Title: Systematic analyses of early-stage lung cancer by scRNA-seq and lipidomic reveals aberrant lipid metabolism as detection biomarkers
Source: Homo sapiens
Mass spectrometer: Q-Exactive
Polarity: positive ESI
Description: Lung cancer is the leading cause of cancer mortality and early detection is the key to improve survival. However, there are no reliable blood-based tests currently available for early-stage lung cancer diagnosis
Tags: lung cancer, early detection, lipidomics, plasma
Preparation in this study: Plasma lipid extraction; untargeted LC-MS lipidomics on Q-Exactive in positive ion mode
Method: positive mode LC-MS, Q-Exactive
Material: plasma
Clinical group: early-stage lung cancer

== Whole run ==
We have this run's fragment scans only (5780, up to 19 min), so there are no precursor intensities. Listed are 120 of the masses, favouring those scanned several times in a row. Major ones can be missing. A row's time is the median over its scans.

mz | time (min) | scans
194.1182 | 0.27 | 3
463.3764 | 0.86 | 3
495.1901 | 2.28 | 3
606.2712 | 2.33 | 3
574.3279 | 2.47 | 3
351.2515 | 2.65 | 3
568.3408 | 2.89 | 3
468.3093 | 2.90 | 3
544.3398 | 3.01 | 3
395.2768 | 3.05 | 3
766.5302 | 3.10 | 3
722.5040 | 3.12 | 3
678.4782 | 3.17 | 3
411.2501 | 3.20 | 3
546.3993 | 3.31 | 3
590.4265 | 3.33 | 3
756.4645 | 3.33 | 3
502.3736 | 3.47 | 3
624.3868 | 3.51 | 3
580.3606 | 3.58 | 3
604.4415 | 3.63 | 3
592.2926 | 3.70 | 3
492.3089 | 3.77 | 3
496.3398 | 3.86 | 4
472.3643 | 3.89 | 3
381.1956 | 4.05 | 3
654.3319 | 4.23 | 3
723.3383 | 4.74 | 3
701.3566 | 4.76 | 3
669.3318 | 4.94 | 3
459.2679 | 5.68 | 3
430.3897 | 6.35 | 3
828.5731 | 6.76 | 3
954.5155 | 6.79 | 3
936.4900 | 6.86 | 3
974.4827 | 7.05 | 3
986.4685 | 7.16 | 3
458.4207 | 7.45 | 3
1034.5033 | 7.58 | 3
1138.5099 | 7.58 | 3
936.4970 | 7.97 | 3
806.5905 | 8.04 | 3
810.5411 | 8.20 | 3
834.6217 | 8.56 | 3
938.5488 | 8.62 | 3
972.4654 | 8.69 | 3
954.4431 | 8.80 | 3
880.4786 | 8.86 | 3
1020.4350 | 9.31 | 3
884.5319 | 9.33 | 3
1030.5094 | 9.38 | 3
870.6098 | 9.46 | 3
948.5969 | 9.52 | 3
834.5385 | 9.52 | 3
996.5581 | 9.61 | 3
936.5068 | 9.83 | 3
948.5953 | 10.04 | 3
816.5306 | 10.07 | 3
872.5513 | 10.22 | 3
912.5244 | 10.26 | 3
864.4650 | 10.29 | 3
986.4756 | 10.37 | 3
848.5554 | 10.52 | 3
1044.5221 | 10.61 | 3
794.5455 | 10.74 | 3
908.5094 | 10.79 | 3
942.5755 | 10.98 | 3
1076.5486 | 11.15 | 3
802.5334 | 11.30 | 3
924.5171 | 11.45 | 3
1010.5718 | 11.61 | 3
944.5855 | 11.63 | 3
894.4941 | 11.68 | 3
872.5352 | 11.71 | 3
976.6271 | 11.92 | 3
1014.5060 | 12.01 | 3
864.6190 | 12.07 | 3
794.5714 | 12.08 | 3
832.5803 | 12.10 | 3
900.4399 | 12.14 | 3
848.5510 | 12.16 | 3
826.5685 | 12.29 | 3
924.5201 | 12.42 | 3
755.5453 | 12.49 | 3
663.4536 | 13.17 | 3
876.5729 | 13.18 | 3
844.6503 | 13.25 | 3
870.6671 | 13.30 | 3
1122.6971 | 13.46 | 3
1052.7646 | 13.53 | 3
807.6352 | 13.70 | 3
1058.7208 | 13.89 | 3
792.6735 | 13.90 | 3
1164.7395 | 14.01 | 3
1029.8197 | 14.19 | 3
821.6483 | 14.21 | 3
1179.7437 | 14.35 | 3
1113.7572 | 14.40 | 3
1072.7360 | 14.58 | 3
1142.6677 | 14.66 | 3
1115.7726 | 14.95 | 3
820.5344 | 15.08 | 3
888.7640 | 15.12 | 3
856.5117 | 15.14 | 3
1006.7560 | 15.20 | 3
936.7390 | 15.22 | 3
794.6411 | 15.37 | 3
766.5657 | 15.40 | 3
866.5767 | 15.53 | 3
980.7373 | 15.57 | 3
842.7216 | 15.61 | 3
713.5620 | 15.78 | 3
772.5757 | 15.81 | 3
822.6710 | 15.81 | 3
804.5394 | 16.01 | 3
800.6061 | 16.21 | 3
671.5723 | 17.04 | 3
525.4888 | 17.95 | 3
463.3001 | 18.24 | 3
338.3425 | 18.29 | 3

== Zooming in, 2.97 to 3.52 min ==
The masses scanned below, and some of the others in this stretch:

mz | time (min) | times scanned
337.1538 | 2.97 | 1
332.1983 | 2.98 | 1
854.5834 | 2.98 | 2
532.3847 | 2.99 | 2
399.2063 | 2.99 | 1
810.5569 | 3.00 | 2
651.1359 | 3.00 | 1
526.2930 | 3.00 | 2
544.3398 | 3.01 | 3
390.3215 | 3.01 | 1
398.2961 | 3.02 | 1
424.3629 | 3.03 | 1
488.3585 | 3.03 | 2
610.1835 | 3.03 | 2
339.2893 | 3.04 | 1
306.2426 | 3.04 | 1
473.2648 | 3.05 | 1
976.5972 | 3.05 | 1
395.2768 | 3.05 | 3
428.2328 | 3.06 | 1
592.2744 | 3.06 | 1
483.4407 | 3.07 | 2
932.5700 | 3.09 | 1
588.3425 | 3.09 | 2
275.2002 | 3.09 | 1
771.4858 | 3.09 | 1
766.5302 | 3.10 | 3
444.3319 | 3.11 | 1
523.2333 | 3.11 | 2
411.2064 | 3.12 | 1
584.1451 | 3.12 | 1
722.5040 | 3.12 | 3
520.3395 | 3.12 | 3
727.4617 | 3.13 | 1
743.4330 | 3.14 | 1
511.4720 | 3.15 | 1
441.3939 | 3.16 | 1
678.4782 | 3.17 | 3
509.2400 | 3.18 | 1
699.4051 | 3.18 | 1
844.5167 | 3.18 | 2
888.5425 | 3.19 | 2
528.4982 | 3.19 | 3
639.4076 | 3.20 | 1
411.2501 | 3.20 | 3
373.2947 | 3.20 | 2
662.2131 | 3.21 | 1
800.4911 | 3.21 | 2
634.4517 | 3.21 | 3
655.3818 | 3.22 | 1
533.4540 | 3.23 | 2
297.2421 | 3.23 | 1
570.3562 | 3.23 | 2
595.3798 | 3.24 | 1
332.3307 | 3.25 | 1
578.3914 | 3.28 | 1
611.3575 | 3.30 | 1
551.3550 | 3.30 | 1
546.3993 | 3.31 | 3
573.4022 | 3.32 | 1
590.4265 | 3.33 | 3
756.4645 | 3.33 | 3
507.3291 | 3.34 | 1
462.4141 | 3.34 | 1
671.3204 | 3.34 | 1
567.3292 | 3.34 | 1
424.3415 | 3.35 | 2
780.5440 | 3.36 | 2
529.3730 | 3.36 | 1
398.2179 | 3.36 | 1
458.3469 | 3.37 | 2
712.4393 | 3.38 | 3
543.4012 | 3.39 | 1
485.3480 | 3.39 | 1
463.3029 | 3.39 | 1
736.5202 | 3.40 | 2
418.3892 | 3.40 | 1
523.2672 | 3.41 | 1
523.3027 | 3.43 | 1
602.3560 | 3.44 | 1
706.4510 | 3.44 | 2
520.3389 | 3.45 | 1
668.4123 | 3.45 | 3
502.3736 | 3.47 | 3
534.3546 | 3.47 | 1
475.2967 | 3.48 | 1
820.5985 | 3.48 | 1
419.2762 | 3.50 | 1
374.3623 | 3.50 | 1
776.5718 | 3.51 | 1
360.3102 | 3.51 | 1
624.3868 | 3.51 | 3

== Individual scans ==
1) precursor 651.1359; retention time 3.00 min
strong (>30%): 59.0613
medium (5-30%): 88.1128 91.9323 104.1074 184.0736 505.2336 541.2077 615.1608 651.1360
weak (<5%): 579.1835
Low-mass fragments fit 104.1074 C5H14NO+, 88.1128 C5H14N+, 59.0613 C2H7N2+.

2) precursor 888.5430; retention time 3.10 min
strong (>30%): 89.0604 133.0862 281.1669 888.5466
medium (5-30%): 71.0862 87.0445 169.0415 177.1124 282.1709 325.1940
Low-mass fragments fit 89.0604 C4H9O2+, 87.0445 C4H7O2+, 71.0862 C5H11+. Commonly read as 89.0604 (polyethylene glycol unit), though other structures fit.

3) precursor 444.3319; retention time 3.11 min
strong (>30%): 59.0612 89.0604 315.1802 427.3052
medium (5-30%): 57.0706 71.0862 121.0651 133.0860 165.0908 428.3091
Composition C24H46NO6+; not identified further. Estimated probability 1.00. Class: Benzene and substituted derivatives.
Peaks: 427.3052 C24H43O6+ (NH3 lost); 315.1802 C16H27O6+ (C8H19N lost); 165.0908 C10H13O2+; 121.0651 C8H9O+; 71.0862 C5H11+; 57.0706 C4H9+

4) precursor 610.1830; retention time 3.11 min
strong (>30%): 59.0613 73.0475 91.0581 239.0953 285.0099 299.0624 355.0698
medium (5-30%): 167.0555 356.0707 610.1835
Likely siloxane background ion. Estimated probability 0.95.

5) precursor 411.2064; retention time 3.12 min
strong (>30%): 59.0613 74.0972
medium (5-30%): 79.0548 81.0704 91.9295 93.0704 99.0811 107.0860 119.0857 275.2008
Low-mass fragments fit 119.0857 C9H11+, 107.0860 C8H11+, 93.0704 C7H9+, 81.0704 C6H9+, 79.0548 C6H7+, 74.0972 C4H12N+, 59.0613 C2H7N2+. Tentative formulas, best first: C27H27N2O2+, score 0.25.

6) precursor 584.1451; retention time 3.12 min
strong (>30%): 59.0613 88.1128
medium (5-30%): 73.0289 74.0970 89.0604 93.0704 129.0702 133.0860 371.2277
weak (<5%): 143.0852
Low-mass fragments fit 129.0702 C10H9+, 93.0704 C7H9+, 89.0604 C4H9O2+, 88.1128 C5H14N+, 74.0970 C4H12N+, 73.0289 C3H5O2+, 59.0613 C2H7N2+. Commonly read as 89.0604 (polyethylene glycol unit), though other structures fit.

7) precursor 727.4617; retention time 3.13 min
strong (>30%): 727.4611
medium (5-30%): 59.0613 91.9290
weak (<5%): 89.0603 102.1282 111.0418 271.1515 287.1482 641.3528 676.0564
Composition C37H68NaO12+; not identified further. Another ion of the same compound would help confirm this.

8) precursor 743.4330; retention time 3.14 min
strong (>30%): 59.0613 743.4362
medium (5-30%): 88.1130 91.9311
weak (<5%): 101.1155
Composition C37H68KO12+; not identified further. Another ion of the same compound would help confirm this.

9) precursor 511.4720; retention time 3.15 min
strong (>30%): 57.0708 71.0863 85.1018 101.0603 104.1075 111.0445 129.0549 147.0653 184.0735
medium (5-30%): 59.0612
Low-mass fragments fit 104.1075 C5H14NO+, 85.1018 C6H13+, 71.0863 C5H11+, 59.0612 C2H7N2+, 57.0708 C4H9+. Commonly read as 104.1075 (choline), though other structures fit.

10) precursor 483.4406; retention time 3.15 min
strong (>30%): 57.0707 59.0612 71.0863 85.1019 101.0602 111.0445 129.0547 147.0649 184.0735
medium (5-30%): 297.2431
Low-mass fragments fit 85.1019 C6H13+, 71.0863 C5H11+, 59.0612 C2H7N2+, 57.0707 C4H9+.

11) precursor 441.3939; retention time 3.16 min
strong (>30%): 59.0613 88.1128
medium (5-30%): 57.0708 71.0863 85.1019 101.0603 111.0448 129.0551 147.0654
C27H53O4+; most likely C27H52O4 as [M+H]+. No structure assigned. Some main peaks are unassigned, so the spectrum may be mixed.

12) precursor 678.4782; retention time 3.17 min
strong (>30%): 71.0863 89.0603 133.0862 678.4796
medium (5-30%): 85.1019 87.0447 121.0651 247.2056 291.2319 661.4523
C35H68NO11+; most likely C35H64O11 as [M+NH4]+. No structure assigned. Estimated probability 0.97. Class: Phenol ethers.
Peaks: 678.4796 precursor; 661.4523 C35H65O11+ (NH3 lost); 291.2319 C19H31O2+; 247.2056 C17H27O+; 133.0862 C6H13O3+; 121.0651 C8H9O+; 89.0603 C4H9O2+; 87.0447 C4H7O2+; 85.1019 C6H13+; 71.0863 C5H11+
Ranked candidates for C35H64O11 [M+NH4]+: CCCCCCCCCc1ccc(OCCOCCOCCOCCOCCOCCOCCOCCOCCOCCO)cc1 (29%); CCCCCCC(C)(C)c1ccc(OCCOCCOCCOCCOCCOCCOCCOCCOCCOCCO)cc1 (14%); CC(C)C(C)CC(C)(C)c1ccc(OCCOCCOCCOCCOCCOCCOCCOCCOCCOCCO)cc1 (6%); CC(C)CCCCCCc1ccc(OCCOCCOCCOCCOCCOCCOCCOCCOCCOCCO)cc1 (3%); not listed (48%)

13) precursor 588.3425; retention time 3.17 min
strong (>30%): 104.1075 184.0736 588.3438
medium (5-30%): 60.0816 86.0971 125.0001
Low-mass fragments fit 104.1075 C5H14NO+, 86.0971 C5H12N+, 60.0816 C3H10N+. Commonly read as 104.1075 (choline), though other structures fit.

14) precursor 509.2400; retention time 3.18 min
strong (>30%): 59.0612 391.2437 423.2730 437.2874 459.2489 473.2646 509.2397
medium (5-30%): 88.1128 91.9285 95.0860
Neutral losses: HCl to 473.2646. Low-mass fragments fit 95.0860 C7H11+, 88.1128 C5H14N+, 59.0612 C2H7N2+.

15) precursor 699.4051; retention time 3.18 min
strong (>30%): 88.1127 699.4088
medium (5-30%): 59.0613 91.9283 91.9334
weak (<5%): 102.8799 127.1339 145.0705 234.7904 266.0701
Comes out with scan 12, and the two masses fit one molecule, C35H64O11, as [M+NH4]+ there and [M+K]+ here. Going by this scan only: Low-mass fragments fit 88.1127 C5H14N+, 59.0613 C2H7N2+.

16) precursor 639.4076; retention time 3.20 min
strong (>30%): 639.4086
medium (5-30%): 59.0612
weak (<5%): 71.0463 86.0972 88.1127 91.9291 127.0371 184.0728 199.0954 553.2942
Low-mass fragments fit 88.1127 C5H14N+, 86.0972 C5H12N+, 59.0612 C2H7N2+.

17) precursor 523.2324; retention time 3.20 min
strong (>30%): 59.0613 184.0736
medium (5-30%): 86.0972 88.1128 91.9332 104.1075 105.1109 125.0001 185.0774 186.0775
Low-mass fragments fit 104.1075 C5H14NO+, 88.1128 C5H14N+, 86.0972 C5H12N+, 59.0613 C2H7N2+. Commonly read as 104.1075 (choline), though other structures fit.

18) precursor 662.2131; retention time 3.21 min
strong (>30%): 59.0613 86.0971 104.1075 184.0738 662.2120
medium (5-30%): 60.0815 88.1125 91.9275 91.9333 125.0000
Low-mass fragments fit 104.1075 C5H14NO+, 88.1125 C5H14N+, 86.0971 C5H12N+, 60.0815 C3H10N+, 59.0613 C2H7N2+. Commonly read as 104.1075 (choline), though other structures fit. Tentative formulas, best first: C37H32N3O9+, score 0.23.

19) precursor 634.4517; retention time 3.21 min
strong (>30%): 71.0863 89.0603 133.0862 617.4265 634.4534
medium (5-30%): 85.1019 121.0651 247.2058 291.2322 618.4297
Nonoxynol-9, C33H60O10, [M+NH4]+, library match (level 2). SMILES CCCCCCCCCc1ccc(OCCOCCOCCOCCOCCOCCOCCOCCOCCO)cc1.
Peaks: 634.4534 precursor; 617.4265 C33H61O10+ (NH3 lost); 291.2322 C19H31O2+ (piece *CCOCCOc1ccc(CCCCCCCCC)cc1); 247.2058 C17H27O+ (piece *CCOc1ccc(CCCCCCCCC)cc1); 133.0862 C6H13O3+ (piece *CCOCCOCCO); 121.0651 C8H9O+; 89.0603 C4H9O2+ (piece *CCOCCO); 85.1019 C6H13+ (piece *CCCCCC); 71.0863 C5H11+ (piece *CCCCC)

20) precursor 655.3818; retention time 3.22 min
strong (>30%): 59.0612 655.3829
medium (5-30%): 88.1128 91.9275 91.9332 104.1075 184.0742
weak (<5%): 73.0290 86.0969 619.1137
Elutes with scan 19, and together they fit one molecule, C33H60O10, as [M+NH4]+ there and [M+K]+ here. From this scan alone: Low-mass fragments fit 104.1075 C5H14NO+, 88.1128 C5H14N+, 86.0969 C5H12N+, 73.0290 C3H5O2+, 59.0612 C2H7N2+. Commonly read as 104.1075 (choline), though other structures fit.

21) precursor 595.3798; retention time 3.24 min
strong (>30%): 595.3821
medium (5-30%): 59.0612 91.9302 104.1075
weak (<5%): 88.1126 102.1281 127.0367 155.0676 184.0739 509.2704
Ion formula probably C31H56NaO9+. Another ion of the same compound would help confirm this.

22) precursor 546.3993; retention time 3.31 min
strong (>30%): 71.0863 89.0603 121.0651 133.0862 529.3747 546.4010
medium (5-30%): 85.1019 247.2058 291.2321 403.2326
Tentatively CCCCCCCCCc1ccc(OCCOCCOCCOCCOCCOCCOCCO)cc1 or a related isomer (C29H52O8, [M+NH4]+). Estimated probability 0.52.
Peaks: 546.4010 precursor; 529.3747 C29H53O8+ (NH3 lost); 403.2326 C20H35O8+ (C9H21N lost); 291.2321 C19H31O2+; 247.2058 C17H27O+; 121.0651 C8H9O+; 85.1019 C6H13+; 71.0863 C5H11+
Ranked candidates for C29H52O8 [M+NH4]+: CCCCCCCCCc1ccc(OCCOCCOCCOCCOCCOCCOCCO)cc1 (22%); CCCCCCC(C)(C)c1ccc(OCCOCCOCCOCCOCCOCCOCCO)cc1 (18%); not listed (60%)

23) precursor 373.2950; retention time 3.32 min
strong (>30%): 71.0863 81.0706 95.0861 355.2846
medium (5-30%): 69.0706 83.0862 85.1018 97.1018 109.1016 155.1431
[M+H]+ of MG 18:1;O, C21H40O5. Estimated probability 0.91.
Peaks: 355.2846 C21H39O4+ (H2O lost); 155.1431 C10H19O+; 109.1016 C8H13+; 97.1018 C7H13+; 95.0861 C7H11+; 85.1018 C6H13+; 83.0862 C6H11+; 81.0706 C6H9+; 71.0863 C5H11+; 69.0706 C5H9+

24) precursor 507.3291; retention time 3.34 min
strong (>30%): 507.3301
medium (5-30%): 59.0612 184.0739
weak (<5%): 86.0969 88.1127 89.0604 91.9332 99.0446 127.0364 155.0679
Low-mass fragments fit 89.0604 C4H9O2+, 88.1127 C5H14N+, 86.0969 C5H12N+, 59.0612 C2H7N2+.

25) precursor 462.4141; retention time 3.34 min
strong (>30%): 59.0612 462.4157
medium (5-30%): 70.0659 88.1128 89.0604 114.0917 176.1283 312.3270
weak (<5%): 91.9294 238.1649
Low-mass fragments fit 89.0604 C4H9O2+, 88.1128 C5H14N+, 70.0659 C4H8N+, 59.0612 C2H7N2+. Commonly read as 89.0604 (polyethylene glycol unit), though other structures fit.

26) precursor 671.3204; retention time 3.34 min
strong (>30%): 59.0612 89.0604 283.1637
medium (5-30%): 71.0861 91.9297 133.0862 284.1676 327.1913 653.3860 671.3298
Low-mass fragments fit 89.0604 C4H9O2+, 71.0861 C5H11+, 59.0612 C2H7N2+. Commonly read as 89.0604 (polyethylene glycol unit), though other structures fit.

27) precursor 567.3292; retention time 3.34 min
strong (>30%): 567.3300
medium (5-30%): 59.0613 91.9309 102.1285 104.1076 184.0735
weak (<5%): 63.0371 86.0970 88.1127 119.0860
Comes out with scan 22, and the two masses fit one molecule, C29H52O8, as [M+NH4]+ there and [M+K]+ here. From this scan alone: Low-mass fragments fit 119.0860 C9H11+, 104.1076 C5H14NO+, 102.1285 C6H16N+, 88.1127 C5H14N+, 86.0970 C5H12N+, 59.0613 C2H7N2+. Commonly read as 104.1076 (choline), though other structures fit.

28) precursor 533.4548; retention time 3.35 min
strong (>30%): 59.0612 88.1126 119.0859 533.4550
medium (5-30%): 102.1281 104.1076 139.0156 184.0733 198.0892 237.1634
Composition C32H62NaO4+; not identified further. Another ion of the same compound would help confirm this.

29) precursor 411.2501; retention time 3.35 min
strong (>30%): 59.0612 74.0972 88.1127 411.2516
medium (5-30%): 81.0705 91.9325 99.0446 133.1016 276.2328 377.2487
Elutes with scan 23, and together they fit one molecule, C21H40O5, as [M+H]+ there and [M+K]+ here. So this ion is probably C21H40KO5+.

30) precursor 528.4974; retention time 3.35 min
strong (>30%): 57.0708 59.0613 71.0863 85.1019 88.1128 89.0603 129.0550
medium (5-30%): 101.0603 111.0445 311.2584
Composition C32H66NO4+; not identified further. Estimated probability 0.99. Class: Fatty Acyls.
Peaks: 129.0550 C6H9O3+; 111.0445 C6H7O2+; 101.0603 C5H9O2+; 85.1019 C6H13+; 71.0863 C5H11+; 57.0708 C4H9+

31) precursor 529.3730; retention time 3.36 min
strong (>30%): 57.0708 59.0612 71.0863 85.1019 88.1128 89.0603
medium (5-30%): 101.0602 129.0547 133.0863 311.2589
Comes out with scan 22, and the two masses fit one molecule, C29H52O8, as [M+NH4]+ there and [M+H]+ here. So this ion is probably C29H53O8+.
Peaks: 311.2589 C19H35O3+; 129.0547 C6H9O3+; 101.0602 C5H9O2+; 85.1019 C6H13+; 71.0863 C5H11+; 57.0708 C4H9+

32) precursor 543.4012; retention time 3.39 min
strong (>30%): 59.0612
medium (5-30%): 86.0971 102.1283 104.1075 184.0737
Ion formula probably C29H55N2O7+. Another ion of the same compound would help confirm this. Estimated probability 0.61.
Peaks: 104.1075 C5H14NO+; 102.1283 C6H16N+; 86.0971 C5H12N+; 59.0612 C2H7N2+

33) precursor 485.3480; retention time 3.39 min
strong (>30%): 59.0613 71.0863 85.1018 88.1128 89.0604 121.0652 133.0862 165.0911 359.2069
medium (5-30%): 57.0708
Tentatively CCCCCCC(C)(C)c1ccc(OCCOCCOCCOCCOCCOCCO)cc1 or a related isomer (C27H48O7, [M+H]+). Estimated probability 0.52.
Peaks: 359.2069 C18H31O7+ (C9H18 lost); 165.0911 C10H13O2+; 121.0652 C8H9O+; 85.1018 C6H13+; 71.0863 C5H11+; 57.0708 C4H9+
Ranked candidates for C27H48O7 [M+H]+: CCCCCCC(C)(C)c1ccc(OCCOCCOCCOCCOCCOCCO)cc1 (14%); CCCCCCCCCc1ccc(OCCOCCOCCOCCOCCOCCO)cc1 (12%); not listed (74%)

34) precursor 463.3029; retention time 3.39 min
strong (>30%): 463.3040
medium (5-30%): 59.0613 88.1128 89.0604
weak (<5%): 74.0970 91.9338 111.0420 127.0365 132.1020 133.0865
Composition C25H44NaO6+; not identified further. Another ion of the same compound would help confirm this.

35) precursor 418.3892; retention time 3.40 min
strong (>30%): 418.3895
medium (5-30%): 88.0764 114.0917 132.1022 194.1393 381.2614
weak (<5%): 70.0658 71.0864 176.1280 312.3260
C24H52NO4+; most likely C24H52NO4 as [M]+. No structure assigned. Estimated probability 0.84.
Peaks: 418.3895 precursor; 312.3260 C20H42NO+ (C4H10O3 lost); 194.1393 C8H20NO4+; 176.1280 C8H18NO3+; 132.1022 C6H14NO2+; 114.0917 C6H12NO+; 88.0764 C4H10NO+; 71.0864 C5H11+; 70.0658 C4H8N+
Ranked candidates: CCCCCCCCCCCCCCCC[N+](CCO)(CCO)CCOCCO as [M]+ (in silico) (16%); CCCCCCCCCCCCCCCCN(CCOCCO)CCOCCO as [M+H]+ (8%); not listed (76%)

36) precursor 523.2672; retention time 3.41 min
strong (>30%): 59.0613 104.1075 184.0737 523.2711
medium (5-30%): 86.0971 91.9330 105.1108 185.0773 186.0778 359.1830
Low-mass fragments fit 104.1075 C5H14NO+, 86.0971 C5H12N+, 59.0613 C2H7N2+. Commonly read as 104.1075 (choline), though other structures fit.

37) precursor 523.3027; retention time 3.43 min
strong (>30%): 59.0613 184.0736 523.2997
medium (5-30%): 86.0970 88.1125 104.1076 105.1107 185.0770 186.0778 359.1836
Comes out with scan 33, and together they fit one molecule, C27H48O7, as [M+H]+ there and [M+K]+ here. From this scan alone: Low-mass fragments fit 104.1076 C5H14NO+, 88.1125 C5H14N+, 86.0970 C5H12N+, 59.0613 C2H7N2+. Commonly read as 104.1076 (choline), though other structures fit.

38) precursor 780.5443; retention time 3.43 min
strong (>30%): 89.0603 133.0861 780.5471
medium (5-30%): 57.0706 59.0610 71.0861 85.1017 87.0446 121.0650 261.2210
Ion formula probably C40H78NO13+. Estimated probability 0.66.
Peaks: 780.5471 precursor; 261.2210 C18H29O+; 133.0861 C6H13O3+; 121.0650 C8H9O+; 89.0603 C4H9O2+; 87.0446 C4H7O2+; 85.1017 C6H13+; 71.0861 C5H11+; 57.0706 C4H9+

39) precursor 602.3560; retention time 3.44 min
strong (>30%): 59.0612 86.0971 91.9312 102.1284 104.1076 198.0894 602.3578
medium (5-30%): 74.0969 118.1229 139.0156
Low-mass fragments fit 118.1229 C6H16NO+, 104.1076 C5H14NO+, 102.1284 C6H16N+, 86.0971 C5H12N+, 74.0969 C4H12N+, 59.0612 C2H7N2+. Commonly read as 104.1076 (choline), though other structures fit.

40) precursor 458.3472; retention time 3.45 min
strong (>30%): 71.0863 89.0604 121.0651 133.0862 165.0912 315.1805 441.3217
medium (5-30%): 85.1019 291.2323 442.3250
C25H48NO6+; most likely C25H44O6 as [M+NH4]+. No structure assigned. Estimated probability 0.98. Class: Benzene and substituted derivatives.
Peaks: 441.3217 C25H45O6+ (NH3 lost); 315.1805 C16H27O6+ (C9H21N lost); 165.0912 C10H13O2+; 121.0651 C8H9O+; 85.1019 C6H13+; 71.0863 C5H11+
Ranked candidates for C25H44O6 [M+NH4]+: CCCCCCC(C)(C)c1ccc(OCCOCCOCCOCCOCCO)cc1 (28%); CCCCCCCCCc1ccc(OCCOCCOCCOCCOCCO)cc1 (14%); not listed (58%)

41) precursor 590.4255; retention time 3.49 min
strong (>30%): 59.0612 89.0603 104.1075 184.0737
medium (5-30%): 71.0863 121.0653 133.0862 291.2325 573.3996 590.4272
Neutral losses: NH3 to 573.3996. Low-mass fragments fit 104.1075 C5H14NO+, 89.0603 C4H9O2+, 71.0863 C5H11+, 59.0612 C2H7N2+. Commonly read as 104.1075 (choline), 89.0603 (polyethylene glycol unit), though other structures fit.

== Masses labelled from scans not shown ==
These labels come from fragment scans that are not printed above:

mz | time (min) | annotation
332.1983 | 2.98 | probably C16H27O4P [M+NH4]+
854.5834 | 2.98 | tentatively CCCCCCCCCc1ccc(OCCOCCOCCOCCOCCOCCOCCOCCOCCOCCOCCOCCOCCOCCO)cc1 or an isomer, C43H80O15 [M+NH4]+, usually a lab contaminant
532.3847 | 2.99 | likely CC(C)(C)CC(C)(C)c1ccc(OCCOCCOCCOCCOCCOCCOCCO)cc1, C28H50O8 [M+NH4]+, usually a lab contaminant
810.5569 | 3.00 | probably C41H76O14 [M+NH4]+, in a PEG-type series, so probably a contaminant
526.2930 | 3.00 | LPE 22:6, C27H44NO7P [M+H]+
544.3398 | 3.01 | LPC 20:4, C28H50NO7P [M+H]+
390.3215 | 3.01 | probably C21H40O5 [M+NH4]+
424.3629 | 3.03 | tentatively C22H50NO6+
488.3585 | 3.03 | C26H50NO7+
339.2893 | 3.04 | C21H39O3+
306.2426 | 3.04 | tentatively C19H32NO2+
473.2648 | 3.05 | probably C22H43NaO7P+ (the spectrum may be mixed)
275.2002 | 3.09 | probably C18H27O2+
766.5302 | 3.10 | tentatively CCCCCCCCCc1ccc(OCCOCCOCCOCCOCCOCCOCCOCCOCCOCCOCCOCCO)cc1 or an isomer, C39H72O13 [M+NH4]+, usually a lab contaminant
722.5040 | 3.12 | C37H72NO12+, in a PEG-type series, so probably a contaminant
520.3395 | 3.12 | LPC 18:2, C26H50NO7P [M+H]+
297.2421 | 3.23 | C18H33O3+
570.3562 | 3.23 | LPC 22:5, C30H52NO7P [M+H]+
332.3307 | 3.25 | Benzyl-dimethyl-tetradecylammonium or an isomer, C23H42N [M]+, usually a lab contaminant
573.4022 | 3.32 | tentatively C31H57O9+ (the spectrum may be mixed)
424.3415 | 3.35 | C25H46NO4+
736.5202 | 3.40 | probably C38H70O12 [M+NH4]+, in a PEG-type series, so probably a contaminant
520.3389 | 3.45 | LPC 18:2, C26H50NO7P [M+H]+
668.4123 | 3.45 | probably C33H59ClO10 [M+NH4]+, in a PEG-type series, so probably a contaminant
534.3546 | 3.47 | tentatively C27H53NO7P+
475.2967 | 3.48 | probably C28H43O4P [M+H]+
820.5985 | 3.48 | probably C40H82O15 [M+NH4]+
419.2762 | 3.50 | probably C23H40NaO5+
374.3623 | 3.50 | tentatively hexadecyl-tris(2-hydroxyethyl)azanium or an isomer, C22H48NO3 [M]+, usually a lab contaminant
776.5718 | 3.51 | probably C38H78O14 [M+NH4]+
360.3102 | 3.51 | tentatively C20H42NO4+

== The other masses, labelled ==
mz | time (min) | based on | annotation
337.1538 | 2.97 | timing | probably [M+Na]+ of the molecule that gives 332.1983 (C16H27O4P)
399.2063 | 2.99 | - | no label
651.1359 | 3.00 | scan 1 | no label
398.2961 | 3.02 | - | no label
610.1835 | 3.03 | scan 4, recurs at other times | probably a siloxane background ion (perhaps background, or a peak's tail)
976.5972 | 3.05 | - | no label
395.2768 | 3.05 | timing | probably [M+Na]+ of the molecule that gives 390.3215 (C21H40O5)
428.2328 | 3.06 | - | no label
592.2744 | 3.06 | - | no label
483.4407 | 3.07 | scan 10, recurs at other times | no label (perhaps background, or a peak's tail)
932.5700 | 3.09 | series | probably an ethoxylated polymer, in a series with steps of C2H4O
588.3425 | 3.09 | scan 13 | no label
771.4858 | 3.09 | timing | probably [M+Na]+ of the molecule that gives 766.5302 (C39H72O13), usually a lab contaminant
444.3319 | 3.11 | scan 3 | C24H46NO6+
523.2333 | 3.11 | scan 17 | no label
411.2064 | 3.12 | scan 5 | no label
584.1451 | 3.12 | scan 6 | no label
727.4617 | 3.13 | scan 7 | probably C37H68NaO12+
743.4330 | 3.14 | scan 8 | probably C37H68KO12+
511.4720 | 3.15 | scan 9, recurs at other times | no label (perhaps background, or a peak's tail)
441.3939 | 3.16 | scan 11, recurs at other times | probably C27H52O4 [M+H]+ (the spectrum may be mixed) (perhaps background, or a peak's tail)
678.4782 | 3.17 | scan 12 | probably C35H64O11 [M+NH4]+, in a PEG-type series, so probably a contaminant
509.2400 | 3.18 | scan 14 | no label
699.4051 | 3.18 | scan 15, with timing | probably [M+K]+ of the molecule that gives 678.4782 (C35H64O11), in a PEG-type series, so probably a contaminant
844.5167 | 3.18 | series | probably an ethoxylated polymer, in a series with steps of C2H4O
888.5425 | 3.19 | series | probably an ethoxylated polymer, in a series with steps of C2H4O
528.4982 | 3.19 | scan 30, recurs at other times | C32H66NO4+ (perhaps background, or a peak's tail)
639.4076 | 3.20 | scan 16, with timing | probably [M+Na]+ of the molecule that gives 634.4517 (putatively Nonoxynol-9), usually a lab contaminant
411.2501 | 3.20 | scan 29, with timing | probably [M+K]+ of the molecule that gives 373.2947 (MG 18:1;O)
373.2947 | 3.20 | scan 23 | MG 18:1;O, C21H40O5 [M+H]+
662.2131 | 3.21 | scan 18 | no label
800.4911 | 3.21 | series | probably an ethoxylated polymer, in a series with steps of C2H4O
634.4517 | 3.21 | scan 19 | putatively Nonoxynol-9, C33H60O10 [M+NH4]+, usually a lab contaminant
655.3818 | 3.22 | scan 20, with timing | probably [M+K]+ of the molecule that gives 634.4517 (putatively Nonoxynol-9), usually a lab contaminant
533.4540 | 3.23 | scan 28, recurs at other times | probably C32H62NaO4+ (perhaps background, or a peak's tail)
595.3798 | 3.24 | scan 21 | tentatively C31H56NaO9+
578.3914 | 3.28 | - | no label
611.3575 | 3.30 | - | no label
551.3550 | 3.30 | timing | probably [M+Na]+ of the molecule that gives 546.3993 (tentatively CCCCCCCCCc1ccc(OCCOCCOCCOCCOCCOCCOCCO)cc1 or an isomer), usually a lab contaminant
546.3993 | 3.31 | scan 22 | tentatively CCCCCCCCCc1ccc(OCCOCCOCCOCCOCCOCCOCCO)cc1 or an isomer, C29H52O8 [M+NH4]+, usually a lab contaminant
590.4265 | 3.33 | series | probably an ethoxylated polymer, in a series with steps of C2H4O
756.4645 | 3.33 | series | probably an ethoxylated polymer, in a series with steps of C2H4O
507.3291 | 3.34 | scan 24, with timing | probably [M+Na]+ of the molecule that gives 485.3480 (tentatively CCCCCCC(C)(C)c1ccc(OCCOCCOCCOCCOCCOCCO)cc1 or an isomer), usually a lab contaminant
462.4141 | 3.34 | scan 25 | no label
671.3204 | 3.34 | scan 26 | no label
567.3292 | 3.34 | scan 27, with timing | probably [M+K]+ of the molecule that gives 546.3993 (tentatively CCCCCCCCCc1ccc(OCCOCCOCCOCCOCCOCCOCCO)cc1 or an isomer), usually a lab contaminant
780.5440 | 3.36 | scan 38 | tentatively C40H78NO13+, in a PEG-type series, so probably a contaminant
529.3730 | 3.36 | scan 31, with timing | probably [M+H]+ of the molecule that gives 546.3993 (tentatively CCCCCCCCCc1ccc(OCCOCCOCCOCCOCCOCCOCCO)cc1 or an isomer), usually a lab contaminant
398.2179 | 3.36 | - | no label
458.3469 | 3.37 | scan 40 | probably C25H44O6 [M+NH4]+, in a PEG-type series, so probably a contaminant
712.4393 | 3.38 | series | probably an ethoxylated polymer, in a series with steps of C2H4O
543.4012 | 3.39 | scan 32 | tentatively C29H55N2O7+
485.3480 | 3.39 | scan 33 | tentatively CCCCCCC(C)(C)c1ccc(OCCOCCOCCOCCOCCOCCO)cc1 or an isomer, C27H48O7 [M+H]+, usually a lab contaminant
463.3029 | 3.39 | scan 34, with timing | probably [M+Na]+ of the molecule that gives 458.3469 (C25H44O6), in a PEG-type series, so probably a contaminant
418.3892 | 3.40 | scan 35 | probably C24H52NO4 [M]+
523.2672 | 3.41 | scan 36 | no label
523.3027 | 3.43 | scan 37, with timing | probably [M+K]+ of the molecule that gives 485.3480 (tentatively CCCCCCC(C)(C)c1ccc(OCCOCCOCCOCCOCCOCCO)cc1 or an isomer), usually a lab contaminant
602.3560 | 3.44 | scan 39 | no label
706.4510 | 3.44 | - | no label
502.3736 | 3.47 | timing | probably [M+NH4]+ of the molecule that gives 485.3480 (tentatively CCCCCCC(C)(C)c1ccc(OCCOCCOCCOCCOCCOCCO)cc1 or an isomer), usually a lab contaminant
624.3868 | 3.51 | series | probably an ethoxylated polymer, in a series with steps of C2H4O

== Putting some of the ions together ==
- At 2.98 min, 2 masses probably come from one molecule, C16H27O4P: 332.1983 [M+NH4]+ and 337.1538 [M+Na]+.
- At 3.01 min, 2 masses probably come from one molecule, C21H40O5: 390.3215 [M+NH4]+ and 395.2768 [M+Na]+.
- At 3.10 min, 2 masses probably come from one molecule, tentatively CCCCCCCCCc1ccc(OCCOCCOCCOCCOCCOCCOCCOCCOCCOCCOCCOCCO)cc1 or an isomer (C39H72O13), usually a lab contaminant: 766.5302 [M+NH4]+ and 771.4858 [M+Na]+.
- At 3.17 min, 2 masses probably come from one molecule, C35H64O11, in a PEG-type series, so probably a contaminant: 678.4782 [M+NH4]+ and 699.4051 [M+K]+.
- At 3.20 min, 2 masses probably come from one molecule, MG 18:1;O (C21H40O5): 373.2947 [M+H]+ and 411.2501 [M+K]+.
- At 3.21 min, 3 masses probably come from one molecule, putatively Nonoxynol-9 (C33H60O10), usually a lab contaminant: 634.4517 [M+NH4]+, 639.4076 [M+Na]+ and 655.3818 [M+K]+.
- At 3.31 min, 4 masses probably come from one molecule, tentatively CCCCCCCCCc1ccc(OCCOCCOCCOCCOCCOCCOCCO)cc1 or an isomer (C29H52O8), usually a lab contaminant: 546.3993 [M+NH4]+, 529.3730 [M+H]+, 551.3550 [M+Na]+ and 567.3292 [M+K]+.
- At 3.37 min, 2 masses probably come from one molecule, C25H44O6, in a PEG-type series, so probably a contaminant: 458.3469 [M+NH4]+ and 463.3029 [M+Na]+.
- At 3.39 min, 4 masses probably come from one molecule, tentatively CCCCCCC(C)(C)c1ccc(OCCOCCOCCOCCOCCOCCO)cc1 or an isomer (C27H48O7), usually a lab contaminant: 485.3480 [M+H]+, 507.3291 [M+Na]+, 502.3736 [M+NH4]+ and 523.3027 [M+K]+.